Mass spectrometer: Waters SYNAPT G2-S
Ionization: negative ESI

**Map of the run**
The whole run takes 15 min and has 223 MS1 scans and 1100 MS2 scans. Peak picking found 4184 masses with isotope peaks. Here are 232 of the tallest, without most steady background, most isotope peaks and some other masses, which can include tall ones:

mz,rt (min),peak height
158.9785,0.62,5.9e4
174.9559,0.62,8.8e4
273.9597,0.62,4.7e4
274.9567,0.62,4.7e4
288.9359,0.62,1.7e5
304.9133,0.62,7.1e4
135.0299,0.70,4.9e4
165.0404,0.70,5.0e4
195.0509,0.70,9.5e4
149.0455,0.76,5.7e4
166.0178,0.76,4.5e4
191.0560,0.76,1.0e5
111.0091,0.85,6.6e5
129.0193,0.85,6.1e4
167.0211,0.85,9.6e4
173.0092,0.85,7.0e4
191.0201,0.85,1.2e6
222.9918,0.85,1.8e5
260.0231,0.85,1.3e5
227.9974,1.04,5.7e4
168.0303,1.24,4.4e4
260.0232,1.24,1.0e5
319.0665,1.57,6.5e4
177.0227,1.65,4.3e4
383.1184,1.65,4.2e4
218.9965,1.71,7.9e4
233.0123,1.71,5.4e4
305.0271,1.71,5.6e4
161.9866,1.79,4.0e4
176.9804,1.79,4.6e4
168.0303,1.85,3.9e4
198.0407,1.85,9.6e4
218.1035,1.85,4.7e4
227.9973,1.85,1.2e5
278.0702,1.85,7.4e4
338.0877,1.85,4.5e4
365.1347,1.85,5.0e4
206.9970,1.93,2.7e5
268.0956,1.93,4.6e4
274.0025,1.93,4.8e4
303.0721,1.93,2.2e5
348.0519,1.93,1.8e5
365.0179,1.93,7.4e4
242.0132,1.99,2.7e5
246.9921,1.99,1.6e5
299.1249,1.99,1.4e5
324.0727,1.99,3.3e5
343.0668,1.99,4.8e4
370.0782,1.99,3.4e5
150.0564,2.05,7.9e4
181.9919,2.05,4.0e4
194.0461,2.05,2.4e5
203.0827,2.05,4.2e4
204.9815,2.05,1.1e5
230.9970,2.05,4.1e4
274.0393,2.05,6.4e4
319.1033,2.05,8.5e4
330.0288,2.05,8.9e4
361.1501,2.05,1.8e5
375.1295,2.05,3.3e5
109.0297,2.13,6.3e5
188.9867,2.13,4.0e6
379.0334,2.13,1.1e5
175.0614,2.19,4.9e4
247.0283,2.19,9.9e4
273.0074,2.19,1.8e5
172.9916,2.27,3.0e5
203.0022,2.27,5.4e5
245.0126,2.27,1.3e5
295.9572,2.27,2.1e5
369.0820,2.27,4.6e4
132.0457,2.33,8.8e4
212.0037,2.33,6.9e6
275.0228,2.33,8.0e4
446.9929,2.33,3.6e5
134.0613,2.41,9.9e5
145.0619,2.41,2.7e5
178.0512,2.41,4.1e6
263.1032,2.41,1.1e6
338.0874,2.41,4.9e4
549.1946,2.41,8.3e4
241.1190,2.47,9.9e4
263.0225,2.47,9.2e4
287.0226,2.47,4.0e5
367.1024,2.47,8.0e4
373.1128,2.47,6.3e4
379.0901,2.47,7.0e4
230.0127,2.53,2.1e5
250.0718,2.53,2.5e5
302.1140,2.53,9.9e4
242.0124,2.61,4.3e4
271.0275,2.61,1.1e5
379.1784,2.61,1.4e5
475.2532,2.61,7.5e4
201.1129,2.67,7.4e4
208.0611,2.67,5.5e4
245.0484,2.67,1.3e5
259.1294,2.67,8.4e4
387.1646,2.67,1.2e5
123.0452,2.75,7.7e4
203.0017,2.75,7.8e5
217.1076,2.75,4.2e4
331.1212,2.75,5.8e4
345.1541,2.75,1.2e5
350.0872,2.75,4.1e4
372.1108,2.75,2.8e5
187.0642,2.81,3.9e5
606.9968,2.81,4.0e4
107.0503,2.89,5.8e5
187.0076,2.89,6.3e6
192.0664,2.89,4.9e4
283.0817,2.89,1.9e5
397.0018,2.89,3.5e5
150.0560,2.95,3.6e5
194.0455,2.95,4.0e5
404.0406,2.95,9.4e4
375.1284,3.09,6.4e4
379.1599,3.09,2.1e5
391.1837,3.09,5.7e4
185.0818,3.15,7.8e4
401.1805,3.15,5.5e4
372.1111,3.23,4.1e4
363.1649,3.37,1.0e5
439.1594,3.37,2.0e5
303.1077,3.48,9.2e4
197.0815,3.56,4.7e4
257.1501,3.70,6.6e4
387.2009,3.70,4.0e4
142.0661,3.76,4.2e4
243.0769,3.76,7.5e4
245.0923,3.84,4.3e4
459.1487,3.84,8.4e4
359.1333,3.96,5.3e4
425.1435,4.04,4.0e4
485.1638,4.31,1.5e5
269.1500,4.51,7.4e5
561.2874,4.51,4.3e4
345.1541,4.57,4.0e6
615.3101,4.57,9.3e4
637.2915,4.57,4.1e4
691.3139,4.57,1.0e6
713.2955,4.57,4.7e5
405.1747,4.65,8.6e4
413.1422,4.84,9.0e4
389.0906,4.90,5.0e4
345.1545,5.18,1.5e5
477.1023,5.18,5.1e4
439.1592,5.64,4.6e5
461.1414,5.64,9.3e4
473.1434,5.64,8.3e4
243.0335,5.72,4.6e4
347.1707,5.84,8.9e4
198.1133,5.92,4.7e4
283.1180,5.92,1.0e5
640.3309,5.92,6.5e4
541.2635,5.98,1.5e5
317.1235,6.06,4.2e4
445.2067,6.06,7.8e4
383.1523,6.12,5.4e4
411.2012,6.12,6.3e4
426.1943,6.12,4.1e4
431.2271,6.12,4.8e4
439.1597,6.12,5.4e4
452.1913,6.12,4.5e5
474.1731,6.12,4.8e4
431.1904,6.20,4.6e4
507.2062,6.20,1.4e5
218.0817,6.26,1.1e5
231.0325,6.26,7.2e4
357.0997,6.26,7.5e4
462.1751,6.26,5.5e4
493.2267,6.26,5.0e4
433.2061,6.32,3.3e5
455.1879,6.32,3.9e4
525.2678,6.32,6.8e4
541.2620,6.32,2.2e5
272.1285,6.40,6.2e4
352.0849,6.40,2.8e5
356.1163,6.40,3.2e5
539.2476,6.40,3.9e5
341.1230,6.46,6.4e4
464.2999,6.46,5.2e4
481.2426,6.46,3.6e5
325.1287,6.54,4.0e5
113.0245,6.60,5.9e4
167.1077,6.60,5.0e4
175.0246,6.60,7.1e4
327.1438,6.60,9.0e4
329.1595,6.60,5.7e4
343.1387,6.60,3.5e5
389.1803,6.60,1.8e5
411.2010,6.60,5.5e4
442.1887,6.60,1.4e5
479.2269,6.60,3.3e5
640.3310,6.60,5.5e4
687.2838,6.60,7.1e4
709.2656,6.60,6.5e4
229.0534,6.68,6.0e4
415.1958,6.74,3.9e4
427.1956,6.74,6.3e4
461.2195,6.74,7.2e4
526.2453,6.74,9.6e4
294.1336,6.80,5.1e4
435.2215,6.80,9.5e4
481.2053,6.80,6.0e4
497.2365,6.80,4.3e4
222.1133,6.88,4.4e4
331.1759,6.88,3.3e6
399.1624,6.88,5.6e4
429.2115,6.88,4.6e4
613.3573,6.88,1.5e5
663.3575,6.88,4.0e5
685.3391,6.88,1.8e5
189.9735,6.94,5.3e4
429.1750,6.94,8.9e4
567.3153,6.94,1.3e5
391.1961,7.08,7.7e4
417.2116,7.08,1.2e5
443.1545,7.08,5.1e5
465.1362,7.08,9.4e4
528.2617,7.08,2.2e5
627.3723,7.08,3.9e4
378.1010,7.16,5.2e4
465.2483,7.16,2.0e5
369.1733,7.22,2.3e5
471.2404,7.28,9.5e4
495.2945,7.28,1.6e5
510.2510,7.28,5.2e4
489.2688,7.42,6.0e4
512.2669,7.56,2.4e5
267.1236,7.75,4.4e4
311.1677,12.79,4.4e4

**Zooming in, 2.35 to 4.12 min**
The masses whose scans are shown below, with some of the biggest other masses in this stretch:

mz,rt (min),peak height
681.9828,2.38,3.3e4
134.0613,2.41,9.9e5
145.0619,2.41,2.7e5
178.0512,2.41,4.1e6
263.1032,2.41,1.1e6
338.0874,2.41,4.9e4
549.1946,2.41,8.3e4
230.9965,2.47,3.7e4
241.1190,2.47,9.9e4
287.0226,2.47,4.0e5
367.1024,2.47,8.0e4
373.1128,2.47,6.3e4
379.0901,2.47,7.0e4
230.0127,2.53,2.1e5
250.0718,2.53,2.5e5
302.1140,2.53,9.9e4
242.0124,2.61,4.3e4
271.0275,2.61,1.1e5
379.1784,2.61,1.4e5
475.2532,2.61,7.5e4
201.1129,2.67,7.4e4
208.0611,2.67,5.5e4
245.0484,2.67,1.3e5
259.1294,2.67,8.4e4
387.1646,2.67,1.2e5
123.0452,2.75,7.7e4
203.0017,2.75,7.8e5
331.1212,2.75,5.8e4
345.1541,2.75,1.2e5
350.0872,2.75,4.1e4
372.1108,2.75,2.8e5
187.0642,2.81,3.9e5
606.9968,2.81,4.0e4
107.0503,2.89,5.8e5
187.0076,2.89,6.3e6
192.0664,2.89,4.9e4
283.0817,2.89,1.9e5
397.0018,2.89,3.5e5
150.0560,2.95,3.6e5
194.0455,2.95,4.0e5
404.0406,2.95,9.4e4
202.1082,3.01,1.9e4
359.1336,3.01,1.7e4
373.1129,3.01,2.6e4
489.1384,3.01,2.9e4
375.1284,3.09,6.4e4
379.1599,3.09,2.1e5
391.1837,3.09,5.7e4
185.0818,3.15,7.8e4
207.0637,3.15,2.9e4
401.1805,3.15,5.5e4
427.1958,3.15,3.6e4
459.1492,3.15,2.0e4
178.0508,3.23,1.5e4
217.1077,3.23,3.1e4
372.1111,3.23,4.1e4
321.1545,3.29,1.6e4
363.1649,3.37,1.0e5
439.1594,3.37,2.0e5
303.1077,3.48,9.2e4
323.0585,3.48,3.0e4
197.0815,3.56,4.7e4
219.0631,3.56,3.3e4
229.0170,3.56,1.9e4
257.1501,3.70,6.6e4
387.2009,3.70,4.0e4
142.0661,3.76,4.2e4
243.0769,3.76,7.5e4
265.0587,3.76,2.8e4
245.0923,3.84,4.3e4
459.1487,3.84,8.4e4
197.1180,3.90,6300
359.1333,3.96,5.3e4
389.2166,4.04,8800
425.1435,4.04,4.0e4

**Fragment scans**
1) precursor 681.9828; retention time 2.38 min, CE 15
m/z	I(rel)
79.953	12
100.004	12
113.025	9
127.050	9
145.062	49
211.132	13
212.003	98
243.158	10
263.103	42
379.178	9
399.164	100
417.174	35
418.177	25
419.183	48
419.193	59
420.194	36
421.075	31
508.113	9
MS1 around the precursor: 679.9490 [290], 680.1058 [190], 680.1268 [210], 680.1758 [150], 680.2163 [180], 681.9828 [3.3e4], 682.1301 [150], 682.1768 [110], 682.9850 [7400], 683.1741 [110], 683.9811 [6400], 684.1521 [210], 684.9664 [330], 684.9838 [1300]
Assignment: No confident match or formula.

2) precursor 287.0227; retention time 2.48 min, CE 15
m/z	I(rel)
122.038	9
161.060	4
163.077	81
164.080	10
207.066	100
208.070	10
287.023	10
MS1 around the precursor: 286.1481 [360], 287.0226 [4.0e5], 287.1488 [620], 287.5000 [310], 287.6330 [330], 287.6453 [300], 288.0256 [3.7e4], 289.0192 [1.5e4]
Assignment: Likely formula C11H12O7S ([M-H]-, ion C11H11O7S-). Confidence 0.95.
Ranked candidates for C11H12O7S [M-H]-:
O=C1CCC(Cc2ccc(OS(=O)(=O)O)c(O)c2)O1, p=0.21
O=C1CCC(Cc2ccc(O)c(OS(=O)(=O)O)c2)O1, p=0.12
not listed, p=0.67
Peak formulas, by exact mass:
163.077 C10H11O2-
207.066 C11H11O4- (SO3 lost)
287.023 C11H11O7S- (precursor)

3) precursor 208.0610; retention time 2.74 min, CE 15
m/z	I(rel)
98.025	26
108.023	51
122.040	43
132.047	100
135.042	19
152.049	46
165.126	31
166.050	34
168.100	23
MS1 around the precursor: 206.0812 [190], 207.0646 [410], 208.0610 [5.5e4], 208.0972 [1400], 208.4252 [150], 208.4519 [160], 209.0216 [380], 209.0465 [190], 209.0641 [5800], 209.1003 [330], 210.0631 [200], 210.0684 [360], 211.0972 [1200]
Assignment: Tentative composition C10H10NO4-. Confidence 0.51.
Peak formulas, by exact mass:
98.025 C4H4NO2-
132.047 C8H6NO- (C2H4O3 lost)
166.050 C8H8NO3- (C2H2O lost)

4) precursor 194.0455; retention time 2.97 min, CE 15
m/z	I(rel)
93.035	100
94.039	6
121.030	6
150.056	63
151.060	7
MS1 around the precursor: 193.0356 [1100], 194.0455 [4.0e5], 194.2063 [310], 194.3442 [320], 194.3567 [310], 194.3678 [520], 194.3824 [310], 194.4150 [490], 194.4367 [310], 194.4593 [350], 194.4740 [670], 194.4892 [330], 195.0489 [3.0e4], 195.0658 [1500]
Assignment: [M-H]- of C9H9NO4; best candidate, uncertain: Salicyluric acid, O=C(O)CNC(=O)c1ccccc1O. Confidence 0.55. Likely class: Carboxylic acids and derivatives.
Ranked candidates for C9H9NO4 [M-H]-:
Salicyluric acid, O=C(O)CNC(=O)c1ccccc1O, p=0.55
4-Hydroxyhippuric acid, O=C(O)CNC(=O)c1ccc(O)cc1, p=0.05
not listed, p=0.40
Peak formulas, by exact mass:
93.035 C6H5O-
121.030 C7H5O2- (C2H3NO2 lost)
150.056 C8H8NO2- (CO2 lost)

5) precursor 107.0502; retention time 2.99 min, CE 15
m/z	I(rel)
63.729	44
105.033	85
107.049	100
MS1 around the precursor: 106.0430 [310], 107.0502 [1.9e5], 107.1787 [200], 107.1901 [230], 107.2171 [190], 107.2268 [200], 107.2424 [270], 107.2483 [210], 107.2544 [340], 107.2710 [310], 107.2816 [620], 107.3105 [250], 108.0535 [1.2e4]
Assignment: Ion formula C7H7O-; adduct and structure open. May be an in-source fragment.

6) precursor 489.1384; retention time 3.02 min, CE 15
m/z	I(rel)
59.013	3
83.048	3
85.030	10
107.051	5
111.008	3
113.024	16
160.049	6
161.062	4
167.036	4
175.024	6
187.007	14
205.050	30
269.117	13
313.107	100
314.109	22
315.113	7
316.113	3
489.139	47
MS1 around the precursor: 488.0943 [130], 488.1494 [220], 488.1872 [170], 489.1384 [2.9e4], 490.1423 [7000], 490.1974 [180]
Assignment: Tentative composition C24H25O11-. Confidence 0.57.
Ranked candidates for C24H26O11 [M-H]-:
COc1c(C)c(OC2OC(C(=O)O)C(O)C(O)C2O)c(C)c2c1C(=O)CC(c1cccc(O)c1)O2, p=0.20
not listed, p=0.80
Peak formulas, by exact mass:
85.030 C4H5O2-
107.051 C7H7O-
113.024 C5H5O3-
161.062 C10H9O2-
167.036 C8H7O4-
175.024 C6H7O6-
205.050 C11H9O4-
269.117 C17H17O3-
313.107 C18H17O5-
489.139 C24H25O11- (precursor)

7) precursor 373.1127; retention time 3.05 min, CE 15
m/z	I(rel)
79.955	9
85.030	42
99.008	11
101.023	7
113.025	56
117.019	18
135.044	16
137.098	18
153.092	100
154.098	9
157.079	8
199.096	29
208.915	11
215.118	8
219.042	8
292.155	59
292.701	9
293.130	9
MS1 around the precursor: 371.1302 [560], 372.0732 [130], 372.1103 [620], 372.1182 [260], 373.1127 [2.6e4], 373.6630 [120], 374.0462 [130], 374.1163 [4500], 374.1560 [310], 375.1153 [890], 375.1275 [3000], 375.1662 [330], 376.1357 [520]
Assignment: Tentative composition C16H21O10-. Confidence 0.59.
Peak formulas, by exact mass:
85.030 C4H5O2-
99.008 C4H3O3-
113.025 C5H5O3-
117.019 C4H5O4-
137.098 C9H13O-
153.092 C9H13O2-
199.096 C10H15O4-

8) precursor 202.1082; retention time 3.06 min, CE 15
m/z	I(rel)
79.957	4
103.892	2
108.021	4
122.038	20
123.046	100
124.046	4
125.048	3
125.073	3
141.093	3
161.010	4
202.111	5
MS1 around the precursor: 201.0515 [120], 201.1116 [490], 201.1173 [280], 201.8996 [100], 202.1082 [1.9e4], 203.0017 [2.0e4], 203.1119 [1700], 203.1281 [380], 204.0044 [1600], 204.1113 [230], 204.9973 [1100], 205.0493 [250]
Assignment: Tentative composition C9H16NO4-. Confidence 0.57.
Peak formulas, by exact mass:
123.046 C7H7O2-
202.111 C9H16NO4- (precursor)

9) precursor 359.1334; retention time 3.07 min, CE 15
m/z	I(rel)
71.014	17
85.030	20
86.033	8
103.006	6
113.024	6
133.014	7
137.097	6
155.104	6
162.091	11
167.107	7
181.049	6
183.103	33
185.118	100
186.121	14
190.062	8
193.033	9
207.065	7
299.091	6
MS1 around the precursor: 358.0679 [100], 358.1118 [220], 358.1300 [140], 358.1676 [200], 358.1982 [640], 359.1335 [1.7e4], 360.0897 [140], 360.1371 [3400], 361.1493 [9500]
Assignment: Tentative composition C16H23O9-. Confidence 0.55.
Peak formulas, by exact mass:
71.014 C3H3O2-
85.030 C4H5O2-
113.024 C5H5O3-
133.014 C4H5O5-
137.097 C9H13O-
167.107 C10H15O2-
181.049 C9H9O4-
183.103 C10H15O3-
185.118 C10H17O3-
207.065 C11H11O4-

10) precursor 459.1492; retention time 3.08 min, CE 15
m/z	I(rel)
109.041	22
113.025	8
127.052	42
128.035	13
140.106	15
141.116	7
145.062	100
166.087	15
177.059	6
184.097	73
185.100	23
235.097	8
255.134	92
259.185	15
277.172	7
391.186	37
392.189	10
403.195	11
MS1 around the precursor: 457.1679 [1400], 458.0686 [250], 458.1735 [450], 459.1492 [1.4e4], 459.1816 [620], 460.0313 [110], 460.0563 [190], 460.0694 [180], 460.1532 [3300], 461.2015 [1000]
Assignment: No confident match or formula.

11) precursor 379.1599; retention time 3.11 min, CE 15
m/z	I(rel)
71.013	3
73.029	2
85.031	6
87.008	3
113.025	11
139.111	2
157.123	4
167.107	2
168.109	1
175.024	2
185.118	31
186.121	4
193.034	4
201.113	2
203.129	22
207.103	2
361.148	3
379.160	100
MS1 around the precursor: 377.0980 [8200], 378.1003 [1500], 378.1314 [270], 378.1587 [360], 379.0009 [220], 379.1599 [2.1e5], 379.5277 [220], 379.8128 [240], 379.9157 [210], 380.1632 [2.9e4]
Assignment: Likely formula C16H28O10 ([M-H]-, ion C16H27O10-). Confidence 0.93.
Peak formulas, by exact mass:
71.013 C3H3O2-
73.029 C3H5O2-
85.031 C4H5O2-
87.008 C3H3O3-
113.025 C5H5O3-
157.123 C9H17O2-
167.107 C10H15O2-
175.024 C6H7O6-
185.118 C10H17O3-
193.034 C6H9O7-
201.113 C10H17O4-
203.129 C10H19O4-
207.103 C12H15O3-
361.148 C16H25O9- (H2O lost)
379.160 C16H27O10- (precursor)

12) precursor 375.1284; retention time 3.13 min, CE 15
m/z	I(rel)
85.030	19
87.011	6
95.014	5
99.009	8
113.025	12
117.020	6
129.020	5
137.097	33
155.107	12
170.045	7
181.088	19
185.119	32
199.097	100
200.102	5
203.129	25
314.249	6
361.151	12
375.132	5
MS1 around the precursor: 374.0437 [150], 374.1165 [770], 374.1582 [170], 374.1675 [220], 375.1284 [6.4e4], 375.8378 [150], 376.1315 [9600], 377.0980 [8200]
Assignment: Tentative composition C16H23O10-. Confidence 0.66.
Peak formulas, by exact mass:
85.030 C4H5O2-
95.014 C5H3O2-
99.009 C4H3O3-
113.025 C5H5O3-
117.020 C4H5O4-
129.020 C5H5O4-
137.097 C9H13O-
155.107 C9H15O2-
181.088 C10H13O3-
185.119 C10H17O3-
199.097 C10H15O4-
203.129 C10H19O4-
375.132 C16H23O10- (precursor)

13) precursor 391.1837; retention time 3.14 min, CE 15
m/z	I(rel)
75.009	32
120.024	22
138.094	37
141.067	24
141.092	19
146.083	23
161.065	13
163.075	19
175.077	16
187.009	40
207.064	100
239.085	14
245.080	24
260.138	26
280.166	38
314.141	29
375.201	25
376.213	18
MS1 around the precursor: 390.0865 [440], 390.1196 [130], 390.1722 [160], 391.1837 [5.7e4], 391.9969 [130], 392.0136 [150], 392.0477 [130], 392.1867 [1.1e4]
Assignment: No confident match or formula.

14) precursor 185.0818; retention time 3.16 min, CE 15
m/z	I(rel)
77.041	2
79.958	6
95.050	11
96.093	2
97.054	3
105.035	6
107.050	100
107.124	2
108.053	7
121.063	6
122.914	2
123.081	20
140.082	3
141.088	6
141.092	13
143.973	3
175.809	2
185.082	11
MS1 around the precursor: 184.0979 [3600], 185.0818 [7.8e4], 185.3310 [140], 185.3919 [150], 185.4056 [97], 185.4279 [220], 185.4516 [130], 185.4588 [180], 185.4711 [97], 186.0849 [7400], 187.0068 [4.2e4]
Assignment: Tentative composition C9H13O4-. This spectrum alone may not be enough to confirm it. Confidence 0.64.
Peak formulas, by exact mass:
95.050 C6H7O- (C3H6O3 lost)
105.035 C7H5O-
107.050 C7H7O- (C2H6O3 lost)
123.081 C8H11O- (CH2O3 lost)
141.092 C8H13O2- (CO2 lost)
185.082 C9H13O4- (precursor)

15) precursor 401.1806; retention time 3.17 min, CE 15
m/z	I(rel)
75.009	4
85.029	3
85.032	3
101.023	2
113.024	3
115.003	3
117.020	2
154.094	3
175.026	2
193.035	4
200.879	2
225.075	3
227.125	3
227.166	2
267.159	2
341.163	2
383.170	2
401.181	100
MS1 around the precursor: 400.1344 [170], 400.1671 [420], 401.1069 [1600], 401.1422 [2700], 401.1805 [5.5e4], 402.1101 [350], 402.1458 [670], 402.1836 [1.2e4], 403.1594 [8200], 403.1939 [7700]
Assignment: Tentative composition C19H29O9-. Confidence 0.81.
Peak formulas, by exact mass:
75.009 C2H3O3-
85.029 C4H5O2-
113.024 C5H5O3-
115.003 C4H3O4-
117.020 C4H5O4-
175.026 C6H7O6-
193.035 C6H9O7-
225.075 C11H13O5-
227.166 C13H23O3-
267.159 C15H23O4-
341.163 C17H25O7- (C2H4O2 lost)
383.170 C19H27O8- (H2O lost)
401.181 C19H29O9- (precursor)

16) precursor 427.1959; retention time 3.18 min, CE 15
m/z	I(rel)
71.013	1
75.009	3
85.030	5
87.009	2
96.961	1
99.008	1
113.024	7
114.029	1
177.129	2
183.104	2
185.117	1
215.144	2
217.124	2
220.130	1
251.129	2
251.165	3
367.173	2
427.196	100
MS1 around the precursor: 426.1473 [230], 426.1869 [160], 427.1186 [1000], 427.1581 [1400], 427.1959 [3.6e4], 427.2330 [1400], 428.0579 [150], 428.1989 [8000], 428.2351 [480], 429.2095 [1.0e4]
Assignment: Tentative composition C21H31O9-. Confidence 0.69.
Peak formulas, by exact mass:
71.013 C3H3O2-
75.009 C2H3O3-
85.030 C4H5O2-
87.009 C3H3O3-
99.008 C4H3O3-
113.024 C5H5O3-
177.129 C12H17O-
183.104 C10H15O3-
215.144 C15H19O-
217.124 C14H17O2-
251.129 C14H19O4-
251.165 C15H23O3-
427.196 C21H31O9- (precursor)

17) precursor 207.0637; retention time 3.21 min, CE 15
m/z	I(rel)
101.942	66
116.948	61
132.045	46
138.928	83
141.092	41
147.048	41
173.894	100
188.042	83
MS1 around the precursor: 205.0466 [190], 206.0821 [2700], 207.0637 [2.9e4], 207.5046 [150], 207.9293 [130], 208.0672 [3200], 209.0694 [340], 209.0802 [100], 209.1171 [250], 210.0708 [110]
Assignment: Ion formula C9H12NaO4-; adduct and structure open. Another ion of the same compound would help confirm this. Much of the strong signal is not assigned to this ion.

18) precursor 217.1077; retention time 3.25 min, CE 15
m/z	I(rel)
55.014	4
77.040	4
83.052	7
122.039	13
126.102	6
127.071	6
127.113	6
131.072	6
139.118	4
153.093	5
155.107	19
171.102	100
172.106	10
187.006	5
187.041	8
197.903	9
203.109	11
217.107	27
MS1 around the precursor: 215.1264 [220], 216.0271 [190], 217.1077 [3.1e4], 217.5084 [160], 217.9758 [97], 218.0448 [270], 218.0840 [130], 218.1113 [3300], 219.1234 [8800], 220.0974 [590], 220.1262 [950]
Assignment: Ion formula C10H17O5-; adduct and structure open. A better scan would help confirm this. Confidence 0.97.
Peak formulas, by exact mass:
127.113 C8H15O- (C2H2O4 lost)
131.072 C6H11O3- (C4H6O2 lost)
153.093 C9H13O2- (CH2O2 + H2O lost)
155.107 C9H15O2- (CH2O3 lost)
171.102 C9H15O3- (CH2O2 lost)
217.107 C10H17O5- (precursor)

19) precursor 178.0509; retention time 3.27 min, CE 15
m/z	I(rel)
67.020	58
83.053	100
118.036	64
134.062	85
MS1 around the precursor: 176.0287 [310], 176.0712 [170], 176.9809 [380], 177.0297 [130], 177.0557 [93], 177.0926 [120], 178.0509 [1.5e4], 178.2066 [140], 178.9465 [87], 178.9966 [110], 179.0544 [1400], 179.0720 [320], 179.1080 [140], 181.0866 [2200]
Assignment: Tentative composition C9H8NO3-. Much of the strong signal is not assigned to this ion.

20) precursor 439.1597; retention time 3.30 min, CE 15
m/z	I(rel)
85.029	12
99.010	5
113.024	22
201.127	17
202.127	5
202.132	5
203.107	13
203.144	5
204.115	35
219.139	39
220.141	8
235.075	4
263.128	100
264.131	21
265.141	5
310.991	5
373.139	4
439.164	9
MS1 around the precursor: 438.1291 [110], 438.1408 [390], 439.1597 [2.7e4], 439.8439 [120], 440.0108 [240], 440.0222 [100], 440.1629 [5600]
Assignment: Tentative composition C21H27O10-. Confidence 0.57.
Peak formulas, by exact mass:
85.029 C4H5O2-
99.010 C4H3O3-
113.024 C5H5O3-
203.107 C13H15O2-
203.144 C14H19O-
219.139 C14H19O2-
235.075 C16H11O2-
263.128 C15H19O4-
439.164 C21H27O10- (precursor)

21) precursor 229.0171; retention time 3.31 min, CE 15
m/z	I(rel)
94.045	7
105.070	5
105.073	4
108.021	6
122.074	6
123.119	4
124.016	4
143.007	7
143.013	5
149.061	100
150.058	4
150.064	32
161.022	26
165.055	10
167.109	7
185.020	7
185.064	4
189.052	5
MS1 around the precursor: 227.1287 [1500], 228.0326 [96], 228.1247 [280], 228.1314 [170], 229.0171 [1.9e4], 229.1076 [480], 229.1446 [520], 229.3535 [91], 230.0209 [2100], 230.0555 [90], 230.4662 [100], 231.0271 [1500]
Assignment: Likely formula C9H10O5S ([M-H]-, ion C9H9O5S-). Confidence 0.81.
Peak formulas, by exact mass:
149.061 C9H9O2- (SO3 lost)
165.055 C9H9O3- (O2S lost)

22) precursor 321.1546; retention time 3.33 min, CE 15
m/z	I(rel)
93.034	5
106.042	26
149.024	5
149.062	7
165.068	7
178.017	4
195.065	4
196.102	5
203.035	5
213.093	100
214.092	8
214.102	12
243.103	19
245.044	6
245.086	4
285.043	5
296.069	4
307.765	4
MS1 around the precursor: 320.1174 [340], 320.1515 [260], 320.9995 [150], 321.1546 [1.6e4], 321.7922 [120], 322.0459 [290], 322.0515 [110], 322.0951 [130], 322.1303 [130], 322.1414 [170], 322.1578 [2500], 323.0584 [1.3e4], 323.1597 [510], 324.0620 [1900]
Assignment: Tentative composition C14H25O8-. A better scan would help confirm this. Much of the strong signal is not assigned to this ion.

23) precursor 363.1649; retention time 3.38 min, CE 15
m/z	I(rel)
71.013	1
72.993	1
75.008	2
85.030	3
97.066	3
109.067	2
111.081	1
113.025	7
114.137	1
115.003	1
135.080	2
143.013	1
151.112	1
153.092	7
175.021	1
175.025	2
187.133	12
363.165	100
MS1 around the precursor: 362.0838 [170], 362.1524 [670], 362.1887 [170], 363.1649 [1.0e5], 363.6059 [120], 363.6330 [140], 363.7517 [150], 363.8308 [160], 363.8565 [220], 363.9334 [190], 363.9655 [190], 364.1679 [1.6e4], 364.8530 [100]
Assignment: Likely formula C16H28O9 ([M-H]-, ion C16H27O9-). Confidence 0.94.
Peak formulas, by exact mass:
71.013 C3H3O2-
72.993 C2HO3-
75.008 C2H3O3-
85.030 C4H5O2-
97.066 C6H9O-
109.067 C7H9O-
111.081 C7H11O-
113.025 C5H5O3-
115.003 C4H3O4-
135.080 C9H11O-
151.112 C10H15O-
153.092 C9H13O2-
175.025 C6H7O6-
187.133 C10H19O3-
363.165 C16H27O9- (precursor)

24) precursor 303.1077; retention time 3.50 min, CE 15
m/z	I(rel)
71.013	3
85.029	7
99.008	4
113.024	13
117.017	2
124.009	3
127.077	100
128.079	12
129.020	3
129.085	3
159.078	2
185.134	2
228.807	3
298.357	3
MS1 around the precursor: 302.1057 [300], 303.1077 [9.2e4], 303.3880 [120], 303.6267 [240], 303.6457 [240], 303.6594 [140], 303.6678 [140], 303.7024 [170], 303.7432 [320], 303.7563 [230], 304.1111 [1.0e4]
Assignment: Mass differences fit C6H8O6 to 127.077.

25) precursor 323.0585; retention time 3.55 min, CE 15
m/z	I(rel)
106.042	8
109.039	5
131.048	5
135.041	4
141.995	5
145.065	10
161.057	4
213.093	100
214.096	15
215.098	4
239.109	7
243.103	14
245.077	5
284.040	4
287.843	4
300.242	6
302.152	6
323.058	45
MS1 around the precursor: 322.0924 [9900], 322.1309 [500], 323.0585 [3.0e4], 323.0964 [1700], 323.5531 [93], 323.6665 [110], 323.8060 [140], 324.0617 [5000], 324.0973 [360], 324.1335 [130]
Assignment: Tentative composition C15H15O6S-. Confidence 0.58.
Peak formulas, by exact mass:
145.065 C10H9O-
213.093 C14H13O2-
243.103 C15H15O3- (SO3 lost)
323.058 C15H15O6S- (precursor)

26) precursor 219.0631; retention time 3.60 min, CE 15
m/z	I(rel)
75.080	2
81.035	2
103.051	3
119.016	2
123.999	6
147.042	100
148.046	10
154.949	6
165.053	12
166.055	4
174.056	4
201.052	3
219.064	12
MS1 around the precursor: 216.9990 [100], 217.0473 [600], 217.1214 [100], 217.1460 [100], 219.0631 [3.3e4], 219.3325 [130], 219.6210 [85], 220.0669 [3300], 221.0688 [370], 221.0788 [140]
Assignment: Ion formula C10H12NaO4-; adduct and structure open. Another ion of the same compound would help confirm this. Confidence 0.96.
Peak formulas, by exact mass:
147.042 C7H8NaO2- (C3H4O2 lost)
165.053 C7H10NaO3- (C3H2O lost)
219.064 C10H12NaO4- (precursor)

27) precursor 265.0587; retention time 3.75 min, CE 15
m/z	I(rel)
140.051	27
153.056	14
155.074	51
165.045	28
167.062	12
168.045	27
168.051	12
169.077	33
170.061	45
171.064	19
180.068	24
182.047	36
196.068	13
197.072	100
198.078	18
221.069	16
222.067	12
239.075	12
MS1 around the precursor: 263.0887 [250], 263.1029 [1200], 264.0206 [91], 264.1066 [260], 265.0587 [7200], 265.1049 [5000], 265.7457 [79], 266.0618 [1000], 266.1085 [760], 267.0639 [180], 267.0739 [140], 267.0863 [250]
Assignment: Likely formula C13H12N2O3 ([M+Na-2H]-, ion C13H10N2NaO3-). Another ion of the same compound would help confirm this. Confidence 0.90.
Peak formulas, by exact mass:
140.051 C10H6N-
167.062 C11H7N2- (C2H3NaO3 lost)
168.045 C11H6NO- (C2H4NNaO2 lost)
169.077 C11H9N2- (C2HNaO3 lost)
170.061 C11H8NO- (C2H2NNaO2 lost)
197.072 C12H9N2O- (CHNaO2 lost)
221.069 C12H10N2NaO- (CO2 lost)

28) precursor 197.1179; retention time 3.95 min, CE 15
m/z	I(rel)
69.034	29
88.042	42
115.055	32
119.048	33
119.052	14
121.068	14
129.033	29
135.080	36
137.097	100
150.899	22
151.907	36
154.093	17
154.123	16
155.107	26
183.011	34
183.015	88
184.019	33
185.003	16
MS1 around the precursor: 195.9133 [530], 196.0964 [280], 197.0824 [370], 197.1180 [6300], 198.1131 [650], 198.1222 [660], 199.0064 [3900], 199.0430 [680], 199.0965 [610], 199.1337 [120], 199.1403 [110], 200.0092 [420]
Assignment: Tentative composition C11H17O3-. Much of the strong signal is not assigned to this ion.

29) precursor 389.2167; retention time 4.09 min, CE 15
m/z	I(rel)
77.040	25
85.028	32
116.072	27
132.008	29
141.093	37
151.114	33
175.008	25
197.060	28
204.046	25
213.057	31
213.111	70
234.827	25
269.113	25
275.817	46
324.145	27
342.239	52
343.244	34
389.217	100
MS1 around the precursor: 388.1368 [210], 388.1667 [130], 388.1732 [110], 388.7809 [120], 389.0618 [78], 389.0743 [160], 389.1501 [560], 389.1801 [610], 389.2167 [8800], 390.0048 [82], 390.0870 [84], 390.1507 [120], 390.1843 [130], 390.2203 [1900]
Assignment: Not annotated.

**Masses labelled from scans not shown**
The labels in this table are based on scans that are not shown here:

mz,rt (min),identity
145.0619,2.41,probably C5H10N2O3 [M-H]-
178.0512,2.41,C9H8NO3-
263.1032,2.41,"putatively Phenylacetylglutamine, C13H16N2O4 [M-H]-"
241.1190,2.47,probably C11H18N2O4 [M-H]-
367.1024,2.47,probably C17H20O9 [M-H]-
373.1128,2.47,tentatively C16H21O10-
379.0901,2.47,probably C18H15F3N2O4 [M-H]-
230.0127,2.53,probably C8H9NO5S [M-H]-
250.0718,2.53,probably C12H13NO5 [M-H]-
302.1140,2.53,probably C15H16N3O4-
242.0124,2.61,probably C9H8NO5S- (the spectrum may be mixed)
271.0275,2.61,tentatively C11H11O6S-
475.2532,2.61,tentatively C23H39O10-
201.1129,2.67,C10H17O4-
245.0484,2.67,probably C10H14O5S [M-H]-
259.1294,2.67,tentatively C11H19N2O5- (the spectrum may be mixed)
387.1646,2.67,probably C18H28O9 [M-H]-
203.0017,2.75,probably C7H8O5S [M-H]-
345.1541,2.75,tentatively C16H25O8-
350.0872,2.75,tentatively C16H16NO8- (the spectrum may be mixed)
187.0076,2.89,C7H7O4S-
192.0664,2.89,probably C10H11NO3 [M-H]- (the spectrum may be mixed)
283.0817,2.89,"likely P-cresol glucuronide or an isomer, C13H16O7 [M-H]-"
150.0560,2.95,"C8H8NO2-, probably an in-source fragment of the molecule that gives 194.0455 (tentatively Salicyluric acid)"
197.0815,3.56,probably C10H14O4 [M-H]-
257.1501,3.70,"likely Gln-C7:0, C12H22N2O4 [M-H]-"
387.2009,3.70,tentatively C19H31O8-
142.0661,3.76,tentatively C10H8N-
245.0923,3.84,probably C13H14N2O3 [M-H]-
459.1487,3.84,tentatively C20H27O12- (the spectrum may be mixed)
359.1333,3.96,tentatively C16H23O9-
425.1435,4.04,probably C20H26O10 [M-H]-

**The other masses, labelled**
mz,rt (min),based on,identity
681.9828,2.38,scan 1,unknown
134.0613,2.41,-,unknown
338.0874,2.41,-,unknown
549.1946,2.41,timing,probably [2M+Na-2H]- of the molecule that gives 263.1032 (putatively Phenylacetylglutamine)
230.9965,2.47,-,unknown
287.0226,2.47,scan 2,probably C11H12O7S [M-H]-
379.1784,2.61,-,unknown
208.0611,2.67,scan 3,tentatively C10H10NO4-
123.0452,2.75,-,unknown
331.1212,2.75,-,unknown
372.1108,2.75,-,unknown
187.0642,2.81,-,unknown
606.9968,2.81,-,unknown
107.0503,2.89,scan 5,probably C7H7O-
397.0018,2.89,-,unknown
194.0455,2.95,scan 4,"tentatively Salicyluric acid, C9H9NO4 [M-H]-"
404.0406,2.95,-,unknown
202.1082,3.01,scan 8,tentatively C9H16NO4-
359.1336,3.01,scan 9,tentatively C16H23O9-
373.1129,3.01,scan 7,tentatively C16H21O10-
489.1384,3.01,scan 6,tentatively C24H25O11-
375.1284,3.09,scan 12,tentatively C16H23O10-
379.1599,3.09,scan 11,probably C16H28O10 [M-H]-
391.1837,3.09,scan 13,unknown
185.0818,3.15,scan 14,tentatively C9H13O4-
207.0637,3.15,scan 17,probably C9H12NaO4- (the spectrum may be mixed)
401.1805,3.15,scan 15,tentatively C19H29O9-
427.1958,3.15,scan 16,tentatively C21H31O9-
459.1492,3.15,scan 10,unknown
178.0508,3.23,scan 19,tentatively C9H8NO3- (the spectrum may be mixed)
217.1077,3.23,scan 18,probably C10H17O5-
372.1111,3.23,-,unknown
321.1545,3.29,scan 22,tentatively C14H25O8- (the spectrum may be mixed)
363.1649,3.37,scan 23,probably C16H28O9 [M-H]-
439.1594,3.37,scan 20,tentatively C21H27O10-
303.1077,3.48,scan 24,unknown
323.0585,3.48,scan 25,tentatively C15H15O6S-
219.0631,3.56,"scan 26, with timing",probably [M+Na-2H]- of the molecule that gives 197.0815 (C10H14O4)
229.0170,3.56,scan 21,probably C9H10O5S [M-H]-
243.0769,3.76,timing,probably [M-H]- of the molecule that gives 265.0587 (C13H12N2O3)
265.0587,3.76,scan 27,probably C13H12N2O3 [M+Na-2H]-
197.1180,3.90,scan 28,tentatively C11H17O3- (the spectrum may be mixed)
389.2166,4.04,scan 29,unknown

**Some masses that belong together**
- At 2.41 min, 2 masses probably come from one molecule, putatively Phenylacetylglutamine (C13H16N2O4): 263.1032 [M-H]- and 549.1946 [2M+Na-2H]-.
- At 2.95 min, 2 masses probably come from one molecule, tentatively Salicyluric acid (C9H9NO4): 194.0455 [M-H]- and 150.0560 fragment.
- At 3.56 min, 2 masses probably come from one molecule, C10H14O4: 197.0815 [M-H]- and 219.0631 [M+Na-2H]-.
- At 3.76 min, 2 masses probably come from one molecule, C13H12N2O3: 265.0587 [M+Na-2H]- and 243.0769 [M-H]-.